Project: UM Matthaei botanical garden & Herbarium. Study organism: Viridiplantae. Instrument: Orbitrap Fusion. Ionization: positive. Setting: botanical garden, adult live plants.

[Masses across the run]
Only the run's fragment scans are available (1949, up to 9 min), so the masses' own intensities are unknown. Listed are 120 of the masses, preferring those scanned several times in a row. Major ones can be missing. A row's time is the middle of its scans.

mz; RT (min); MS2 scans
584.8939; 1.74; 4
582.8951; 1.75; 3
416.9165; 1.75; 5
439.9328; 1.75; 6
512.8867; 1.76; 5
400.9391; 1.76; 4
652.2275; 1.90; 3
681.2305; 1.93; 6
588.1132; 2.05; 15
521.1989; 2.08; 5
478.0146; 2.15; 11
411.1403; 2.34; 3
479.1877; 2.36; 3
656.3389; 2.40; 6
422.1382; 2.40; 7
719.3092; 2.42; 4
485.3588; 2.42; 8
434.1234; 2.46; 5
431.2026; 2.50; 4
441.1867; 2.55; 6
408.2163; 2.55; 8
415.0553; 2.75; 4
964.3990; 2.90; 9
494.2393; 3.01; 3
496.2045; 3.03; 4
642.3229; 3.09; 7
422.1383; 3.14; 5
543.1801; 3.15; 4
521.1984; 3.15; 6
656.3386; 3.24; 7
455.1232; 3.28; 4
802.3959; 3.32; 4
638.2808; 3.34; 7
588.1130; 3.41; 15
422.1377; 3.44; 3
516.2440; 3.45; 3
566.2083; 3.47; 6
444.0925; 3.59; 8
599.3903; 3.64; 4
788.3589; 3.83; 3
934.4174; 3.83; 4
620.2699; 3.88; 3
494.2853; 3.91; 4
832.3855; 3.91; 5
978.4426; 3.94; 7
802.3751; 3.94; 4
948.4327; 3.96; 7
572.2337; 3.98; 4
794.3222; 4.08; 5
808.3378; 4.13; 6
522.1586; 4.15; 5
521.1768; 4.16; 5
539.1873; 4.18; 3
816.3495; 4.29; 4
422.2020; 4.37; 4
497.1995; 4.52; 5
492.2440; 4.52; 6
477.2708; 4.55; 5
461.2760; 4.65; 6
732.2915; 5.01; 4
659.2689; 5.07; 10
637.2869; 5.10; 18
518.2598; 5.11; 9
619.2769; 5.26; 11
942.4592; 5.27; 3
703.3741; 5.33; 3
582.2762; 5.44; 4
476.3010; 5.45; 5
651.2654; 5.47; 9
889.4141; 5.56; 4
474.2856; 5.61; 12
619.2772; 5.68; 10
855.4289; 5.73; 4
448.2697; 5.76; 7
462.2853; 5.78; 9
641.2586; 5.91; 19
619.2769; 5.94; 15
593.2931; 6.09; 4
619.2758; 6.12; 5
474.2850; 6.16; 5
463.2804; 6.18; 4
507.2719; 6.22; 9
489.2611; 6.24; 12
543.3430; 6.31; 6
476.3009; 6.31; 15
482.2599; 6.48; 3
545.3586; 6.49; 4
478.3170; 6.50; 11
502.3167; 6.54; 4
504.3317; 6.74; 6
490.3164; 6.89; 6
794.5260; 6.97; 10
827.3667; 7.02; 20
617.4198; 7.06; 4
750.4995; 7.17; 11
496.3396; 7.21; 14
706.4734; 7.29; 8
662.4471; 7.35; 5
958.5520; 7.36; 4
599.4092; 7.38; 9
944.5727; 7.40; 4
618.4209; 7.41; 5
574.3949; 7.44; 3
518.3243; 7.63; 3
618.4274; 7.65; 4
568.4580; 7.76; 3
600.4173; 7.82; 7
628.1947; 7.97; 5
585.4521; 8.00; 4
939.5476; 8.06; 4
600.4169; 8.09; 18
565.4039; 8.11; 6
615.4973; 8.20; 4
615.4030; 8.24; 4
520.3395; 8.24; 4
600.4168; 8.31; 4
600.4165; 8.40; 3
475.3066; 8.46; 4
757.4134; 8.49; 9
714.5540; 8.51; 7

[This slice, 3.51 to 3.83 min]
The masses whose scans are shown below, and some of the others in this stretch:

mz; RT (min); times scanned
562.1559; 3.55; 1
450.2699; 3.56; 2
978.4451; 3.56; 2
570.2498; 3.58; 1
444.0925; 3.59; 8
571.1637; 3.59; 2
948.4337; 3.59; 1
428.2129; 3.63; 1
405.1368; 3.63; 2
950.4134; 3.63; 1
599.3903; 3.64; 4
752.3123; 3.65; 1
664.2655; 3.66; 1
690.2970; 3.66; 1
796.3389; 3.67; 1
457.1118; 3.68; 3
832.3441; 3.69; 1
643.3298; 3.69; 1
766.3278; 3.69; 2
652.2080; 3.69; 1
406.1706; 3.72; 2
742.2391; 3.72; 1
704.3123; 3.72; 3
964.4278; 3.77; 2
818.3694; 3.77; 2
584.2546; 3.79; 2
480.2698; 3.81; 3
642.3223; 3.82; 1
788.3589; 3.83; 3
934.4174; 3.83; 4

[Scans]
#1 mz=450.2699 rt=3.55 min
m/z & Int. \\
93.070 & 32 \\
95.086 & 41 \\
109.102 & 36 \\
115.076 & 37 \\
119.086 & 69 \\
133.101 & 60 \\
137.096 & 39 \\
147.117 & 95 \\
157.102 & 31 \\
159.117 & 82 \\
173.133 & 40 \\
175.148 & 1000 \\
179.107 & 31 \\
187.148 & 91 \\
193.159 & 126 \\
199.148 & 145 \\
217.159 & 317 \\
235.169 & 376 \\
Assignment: Likely formula C21H36O9 ([M+NH4]+, ion C21H40NO9+). Confidence 0.97.

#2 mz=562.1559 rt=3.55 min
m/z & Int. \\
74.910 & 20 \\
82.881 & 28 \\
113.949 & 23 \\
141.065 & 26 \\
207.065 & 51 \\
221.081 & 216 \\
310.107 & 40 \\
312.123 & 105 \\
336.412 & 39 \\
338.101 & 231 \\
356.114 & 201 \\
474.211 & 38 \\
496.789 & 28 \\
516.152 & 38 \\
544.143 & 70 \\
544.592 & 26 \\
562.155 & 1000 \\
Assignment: Precursor loses CH2O2 to 516.152. Ion formula probably C26H28NO13+. Confidence 0.82.

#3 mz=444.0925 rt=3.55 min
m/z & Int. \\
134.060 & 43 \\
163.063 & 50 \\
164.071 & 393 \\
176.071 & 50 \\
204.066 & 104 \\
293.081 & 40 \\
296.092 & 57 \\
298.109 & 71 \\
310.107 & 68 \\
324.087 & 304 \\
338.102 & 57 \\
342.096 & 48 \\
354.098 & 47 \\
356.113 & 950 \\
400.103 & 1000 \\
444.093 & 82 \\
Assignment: Level 4: C21H18NO10+.

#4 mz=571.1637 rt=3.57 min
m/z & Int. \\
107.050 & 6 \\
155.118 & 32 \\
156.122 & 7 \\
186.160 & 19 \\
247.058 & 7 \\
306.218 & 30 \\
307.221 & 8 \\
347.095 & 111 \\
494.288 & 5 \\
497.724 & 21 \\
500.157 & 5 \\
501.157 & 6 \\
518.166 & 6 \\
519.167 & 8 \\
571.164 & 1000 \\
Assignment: Ion formula probably C23H32NaO15+. Confidence 0.90.
Ranked candidates for C23H32O15 [M+Na]+:
- COc1cc(OC2OC(COC3OC(CO)C(O)C(O)C3O)C(O)C(O)C2O)c2c(c1C)OC(OC)C2=O: 11%
- something else: 89%

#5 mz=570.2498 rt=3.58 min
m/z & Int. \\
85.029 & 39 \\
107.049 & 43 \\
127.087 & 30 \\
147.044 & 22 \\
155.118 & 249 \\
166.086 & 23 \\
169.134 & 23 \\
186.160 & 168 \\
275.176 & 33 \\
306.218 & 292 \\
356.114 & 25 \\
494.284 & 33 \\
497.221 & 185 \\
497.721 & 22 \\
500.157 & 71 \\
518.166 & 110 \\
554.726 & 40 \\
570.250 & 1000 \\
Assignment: By mass alone: 169.134 C9H17N2O+, 155.118 C8H15N2O+, 127.087 C6H11N2O+, 107.049 C7H7O+, 85.029 C4H5O2+.

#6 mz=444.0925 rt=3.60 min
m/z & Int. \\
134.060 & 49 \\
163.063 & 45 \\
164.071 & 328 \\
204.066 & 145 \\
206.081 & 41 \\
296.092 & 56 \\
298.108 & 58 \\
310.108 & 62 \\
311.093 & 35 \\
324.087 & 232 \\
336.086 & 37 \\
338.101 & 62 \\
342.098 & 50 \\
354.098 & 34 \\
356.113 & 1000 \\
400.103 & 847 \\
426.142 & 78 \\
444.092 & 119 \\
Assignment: Level 4: C21H18NO10+.

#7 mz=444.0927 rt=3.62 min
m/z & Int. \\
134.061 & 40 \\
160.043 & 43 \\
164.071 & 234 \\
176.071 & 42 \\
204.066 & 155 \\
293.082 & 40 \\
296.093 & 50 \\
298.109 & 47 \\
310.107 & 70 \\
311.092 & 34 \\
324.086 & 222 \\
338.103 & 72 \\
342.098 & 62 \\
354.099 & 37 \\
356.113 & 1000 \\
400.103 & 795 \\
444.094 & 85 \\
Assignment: Precursor ion composition C21H18NO10+; no structure assigned.

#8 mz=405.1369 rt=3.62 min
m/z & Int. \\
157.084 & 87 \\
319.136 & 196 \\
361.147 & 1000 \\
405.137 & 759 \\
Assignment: Likely formula C15H26O11 ([M+Na]+, ion C15H26NaO11+). Confidence 0.97.

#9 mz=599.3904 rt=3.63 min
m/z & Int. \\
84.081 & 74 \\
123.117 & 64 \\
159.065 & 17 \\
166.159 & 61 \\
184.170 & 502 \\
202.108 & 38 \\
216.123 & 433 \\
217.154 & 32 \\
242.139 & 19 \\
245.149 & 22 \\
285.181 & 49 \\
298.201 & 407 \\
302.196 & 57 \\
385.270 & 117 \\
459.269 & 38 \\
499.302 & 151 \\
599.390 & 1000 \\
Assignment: By mass alone: 166.159 C11H20N+, 123.117 C9H15+, 84.081 C5H10N+. Ranked ion formulas (unconfirmed): C31H55N2O9+, score 0.59.

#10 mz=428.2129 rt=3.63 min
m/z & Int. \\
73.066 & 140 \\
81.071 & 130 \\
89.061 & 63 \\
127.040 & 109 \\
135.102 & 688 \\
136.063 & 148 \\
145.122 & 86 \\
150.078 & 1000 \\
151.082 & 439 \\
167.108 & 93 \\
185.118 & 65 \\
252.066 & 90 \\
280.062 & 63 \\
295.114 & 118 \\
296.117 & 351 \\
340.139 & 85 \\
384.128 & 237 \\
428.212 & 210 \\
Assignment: By mass alone: 150.078 C6H8N5+, 145.122 C8H17O2+, 135.102 C6H15O3+.

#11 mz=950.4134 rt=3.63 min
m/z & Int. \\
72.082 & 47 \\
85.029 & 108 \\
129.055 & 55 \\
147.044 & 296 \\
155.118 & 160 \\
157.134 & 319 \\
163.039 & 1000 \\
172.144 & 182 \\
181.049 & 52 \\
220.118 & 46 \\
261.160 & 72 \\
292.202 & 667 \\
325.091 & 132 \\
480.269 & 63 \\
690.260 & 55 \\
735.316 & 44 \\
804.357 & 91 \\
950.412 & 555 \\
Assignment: By mass alone: 172.144 C8H18N3O+, 157.134 C8H17N2O+, 155.118 C8H15N2O+, 129.055 C6H9O3+, 85.029 C4H5O2+.

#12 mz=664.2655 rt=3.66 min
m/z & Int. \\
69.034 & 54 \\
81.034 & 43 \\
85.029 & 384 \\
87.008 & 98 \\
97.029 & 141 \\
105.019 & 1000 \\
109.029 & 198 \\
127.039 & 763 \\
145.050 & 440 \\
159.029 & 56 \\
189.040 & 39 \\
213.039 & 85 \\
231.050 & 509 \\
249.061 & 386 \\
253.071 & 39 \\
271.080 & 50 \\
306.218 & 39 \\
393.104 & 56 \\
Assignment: By mass alone: 145.050 C6H9O4+, 127.039 C6H7O3+, 109.029 C6H5O2+, 105.019 C3H5O4+, 85.029 C4H5O2+. Ranked ion formulas (unconfirmed): C38H38N3O8+, score 0.18.

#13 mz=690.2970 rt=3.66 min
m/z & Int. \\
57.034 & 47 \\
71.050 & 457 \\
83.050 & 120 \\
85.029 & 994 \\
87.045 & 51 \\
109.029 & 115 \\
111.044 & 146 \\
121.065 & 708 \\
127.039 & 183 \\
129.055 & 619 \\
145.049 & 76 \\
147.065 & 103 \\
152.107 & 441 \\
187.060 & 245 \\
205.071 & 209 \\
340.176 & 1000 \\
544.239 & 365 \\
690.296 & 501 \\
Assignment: Precursor loses C6H10O4 to 544.239. Ion formula probably C31H48NO16+. Confidence 0.79.

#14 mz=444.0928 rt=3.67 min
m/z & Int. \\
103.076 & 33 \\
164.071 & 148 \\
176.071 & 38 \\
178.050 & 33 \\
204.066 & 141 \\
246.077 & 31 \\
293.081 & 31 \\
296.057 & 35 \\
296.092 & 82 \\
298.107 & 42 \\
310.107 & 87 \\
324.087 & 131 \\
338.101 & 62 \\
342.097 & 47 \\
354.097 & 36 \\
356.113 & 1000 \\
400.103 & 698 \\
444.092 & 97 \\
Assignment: Precursor ion composition C21H18NO10+; no structure assigned.

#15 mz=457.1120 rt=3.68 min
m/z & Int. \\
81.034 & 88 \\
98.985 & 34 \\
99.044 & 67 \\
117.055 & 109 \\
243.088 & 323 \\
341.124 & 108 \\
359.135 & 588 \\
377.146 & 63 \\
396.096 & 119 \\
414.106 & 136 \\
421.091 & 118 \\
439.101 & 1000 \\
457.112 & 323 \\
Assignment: Neutral formula C17H21N4O9P ([M+H]+); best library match flavin mononucleotide, SMILES Cc1cc2nc3c(=O)[nH]c(=O)nc-3n(CC(O)C(O)C(O)COP(=O)(O)O)c2cc1C.

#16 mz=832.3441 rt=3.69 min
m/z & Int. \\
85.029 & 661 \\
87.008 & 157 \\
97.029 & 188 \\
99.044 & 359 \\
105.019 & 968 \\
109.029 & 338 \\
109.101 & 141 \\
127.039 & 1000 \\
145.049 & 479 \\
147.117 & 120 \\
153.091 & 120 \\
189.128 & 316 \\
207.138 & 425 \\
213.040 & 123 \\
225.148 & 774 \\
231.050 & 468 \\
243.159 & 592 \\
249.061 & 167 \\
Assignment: By mass alone: 145.049 C6H9O4+, 127.039 C6H7O3+, 105.019 C3H5O4+, 99.044 C5H7O2+, 85.029 C4H5O2+.

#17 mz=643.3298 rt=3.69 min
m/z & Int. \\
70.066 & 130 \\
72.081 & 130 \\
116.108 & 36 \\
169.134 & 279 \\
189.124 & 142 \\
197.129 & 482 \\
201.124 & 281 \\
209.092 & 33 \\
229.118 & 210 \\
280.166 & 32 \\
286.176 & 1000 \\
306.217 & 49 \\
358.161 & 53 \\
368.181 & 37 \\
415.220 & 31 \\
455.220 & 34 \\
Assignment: Ion formula probably C28H47N6O11+. Confidence 0.53.
Ranked candidates for C28H46N6O11 [M+H]+:
- CCC(C)C(NC(=O)C(N)CC(=O)O)C(=O)NC(CCC(=O)O)C(=O)N1CCCC1C(=O)NCC(=O)NC(CC(C)C)C(=O)O (in silico): 14%
- something else: 86%

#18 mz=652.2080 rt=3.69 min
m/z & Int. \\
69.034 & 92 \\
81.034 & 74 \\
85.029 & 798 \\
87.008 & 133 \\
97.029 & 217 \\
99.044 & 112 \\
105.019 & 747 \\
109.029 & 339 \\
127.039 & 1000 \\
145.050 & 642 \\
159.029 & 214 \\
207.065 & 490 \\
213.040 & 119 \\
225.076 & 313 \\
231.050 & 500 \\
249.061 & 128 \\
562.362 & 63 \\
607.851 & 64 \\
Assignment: Likely formula C26H34O18 ([M+NH4]+, ion C26H38NO18+). Confidence 0.72.

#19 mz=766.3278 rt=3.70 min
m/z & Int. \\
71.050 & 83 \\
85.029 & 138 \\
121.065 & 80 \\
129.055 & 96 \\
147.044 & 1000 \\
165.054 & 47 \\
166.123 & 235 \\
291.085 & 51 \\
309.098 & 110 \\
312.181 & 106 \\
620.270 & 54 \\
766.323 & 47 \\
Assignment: Likely formula C37H51NO16 ([M+H]+, ion C37H52NO16+). Confidence 0.97.

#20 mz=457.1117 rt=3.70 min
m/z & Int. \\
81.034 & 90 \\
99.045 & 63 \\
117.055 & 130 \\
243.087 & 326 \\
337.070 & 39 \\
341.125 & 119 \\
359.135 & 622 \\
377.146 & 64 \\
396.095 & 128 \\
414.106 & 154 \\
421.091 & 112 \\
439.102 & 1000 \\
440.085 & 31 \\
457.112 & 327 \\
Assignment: Putatively flavin mononucleotide (C17H21N4O9P, [M+H]+): Cc1cc2nc3c(=O)[nH]c(=O)nc-3n(CC(O)C(O)C(O)COP(=O)(O)O)c2cc1C

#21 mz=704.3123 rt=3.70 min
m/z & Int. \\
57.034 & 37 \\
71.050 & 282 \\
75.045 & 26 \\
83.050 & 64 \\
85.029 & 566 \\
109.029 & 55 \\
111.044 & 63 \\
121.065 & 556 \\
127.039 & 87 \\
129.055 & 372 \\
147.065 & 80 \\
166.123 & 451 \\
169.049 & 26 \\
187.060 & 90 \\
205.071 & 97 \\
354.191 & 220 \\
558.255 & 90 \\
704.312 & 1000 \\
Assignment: Precursor loses C6H10O4 to 558.255. Likely formula C32H49NO16 ([M+H]+, ion C32H50NO16+). Confidence 0.89.

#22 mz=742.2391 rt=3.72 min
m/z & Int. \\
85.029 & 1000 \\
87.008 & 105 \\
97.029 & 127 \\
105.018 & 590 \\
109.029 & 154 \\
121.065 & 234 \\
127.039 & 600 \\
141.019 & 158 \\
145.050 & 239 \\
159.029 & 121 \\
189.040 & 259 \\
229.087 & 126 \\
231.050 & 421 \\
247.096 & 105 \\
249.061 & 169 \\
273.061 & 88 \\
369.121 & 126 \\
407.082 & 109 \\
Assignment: By mass alone: 145.050 C6H9O4+, 141.019 C6H5O4+, 127.039 C6H7O3+, 105.018 C3H5O4+, 85.029 C4H5O2+.

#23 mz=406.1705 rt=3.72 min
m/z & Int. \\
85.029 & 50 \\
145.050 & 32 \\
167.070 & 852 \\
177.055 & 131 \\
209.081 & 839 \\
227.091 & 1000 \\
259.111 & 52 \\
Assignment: Likely formula C17H24O10 ([M+NH4]+, ion C17H28NO10+). Confidence 0.99.
Ranked candidates for C17H24O10 [M+NH4]+:
- COc1cc(CCC(=O)O)cc(OC)c1OC1OC(CO)C(O)C(O)C1O (in silico): 16%
- COc1cc(CCC(=O)OC2OC(CO)C(O)C(O)C2O)cc(OC)c1O (in silico): 3%
- something else: 81%

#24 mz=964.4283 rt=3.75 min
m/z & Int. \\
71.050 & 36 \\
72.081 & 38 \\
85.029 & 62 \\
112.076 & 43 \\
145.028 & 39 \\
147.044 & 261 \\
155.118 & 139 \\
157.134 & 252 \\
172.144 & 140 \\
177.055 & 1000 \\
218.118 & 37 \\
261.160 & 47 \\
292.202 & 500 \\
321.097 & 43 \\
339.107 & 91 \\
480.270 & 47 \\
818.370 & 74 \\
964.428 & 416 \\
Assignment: By mass alone: 172.144 C8H18N3O+, 157.134 C8H17N2O+, 155.118 C8H15N2O+, 85.029 C4H5O2+.

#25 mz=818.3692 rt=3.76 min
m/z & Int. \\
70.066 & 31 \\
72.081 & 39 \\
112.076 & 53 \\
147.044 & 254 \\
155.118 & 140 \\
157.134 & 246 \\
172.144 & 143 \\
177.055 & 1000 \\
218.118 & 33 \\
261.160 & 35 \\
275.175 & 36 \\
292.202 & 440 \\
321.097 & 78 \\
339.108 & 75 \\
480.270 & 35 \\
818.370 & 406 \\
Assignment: By mass alone: 172.144 C8H18N3O+, 157.134 C8H17N2O+, 155.118 C8H15N2O+, 112.076 C6H10NO+.

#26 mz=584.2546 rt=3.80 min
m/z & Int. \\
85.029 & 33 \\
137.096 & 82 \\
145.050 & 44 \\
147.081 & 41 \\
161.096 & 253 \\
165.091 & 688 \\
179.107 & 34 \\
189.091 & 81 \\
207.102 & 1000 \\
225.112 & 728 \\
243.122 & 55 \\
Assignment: Likely formula C24H38O15 ([M+NH4]+, ion C24H42NO15+). Confidence 0.99.

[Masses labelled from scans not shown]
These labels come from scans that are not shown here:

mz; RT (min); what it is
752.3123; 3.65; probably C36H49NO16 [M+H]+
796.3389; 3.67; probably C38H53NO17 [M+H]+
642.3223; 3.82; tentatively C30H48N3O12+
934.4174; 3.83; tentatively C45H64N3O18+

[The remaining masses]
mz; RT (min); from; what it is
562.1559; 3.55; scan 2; tentatively C26H28NO13+
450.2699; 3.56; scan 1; probably C21H36O9 [M+NH4]+
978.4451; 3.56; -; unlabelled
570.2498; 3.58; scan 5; unlabelled
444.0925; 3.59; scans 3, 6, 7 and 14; C21H18NO10+
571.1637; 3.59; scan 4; tentatively C23H32NaO15+
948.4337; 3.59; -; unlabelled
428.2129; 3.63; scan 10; unlabelled
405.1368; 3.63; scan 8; probably C15H26O11 [M+Na]+
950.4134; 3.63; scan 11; unlabelled
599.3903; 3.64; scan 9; unlabelled
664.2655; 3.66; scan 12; unlabelled
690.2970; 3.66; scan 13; tentatively C31H48NO16+
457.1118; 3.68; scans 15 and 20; putatively flavin mononucleotide, C17H21N4O9P [M+H]+
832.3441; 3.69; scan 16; unlabelled
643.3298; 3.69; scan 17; tentatively C28H47N6O11+
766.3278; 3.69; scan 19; probably C37H51NO16 [M+H]+
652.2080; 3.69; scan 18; probably C26H34O18 [M+NH4]+
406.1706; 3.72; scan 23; probably C17H24O10 [M+NH4]+
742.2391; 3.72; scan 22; unlabelled
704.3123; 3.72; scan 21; probably C32H49NO16 [M+H]+
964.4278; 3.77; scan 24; unlabelled
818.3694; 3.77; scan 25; unlabelled
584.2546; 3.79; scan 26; probably C24H38O15 [M+NH4]+
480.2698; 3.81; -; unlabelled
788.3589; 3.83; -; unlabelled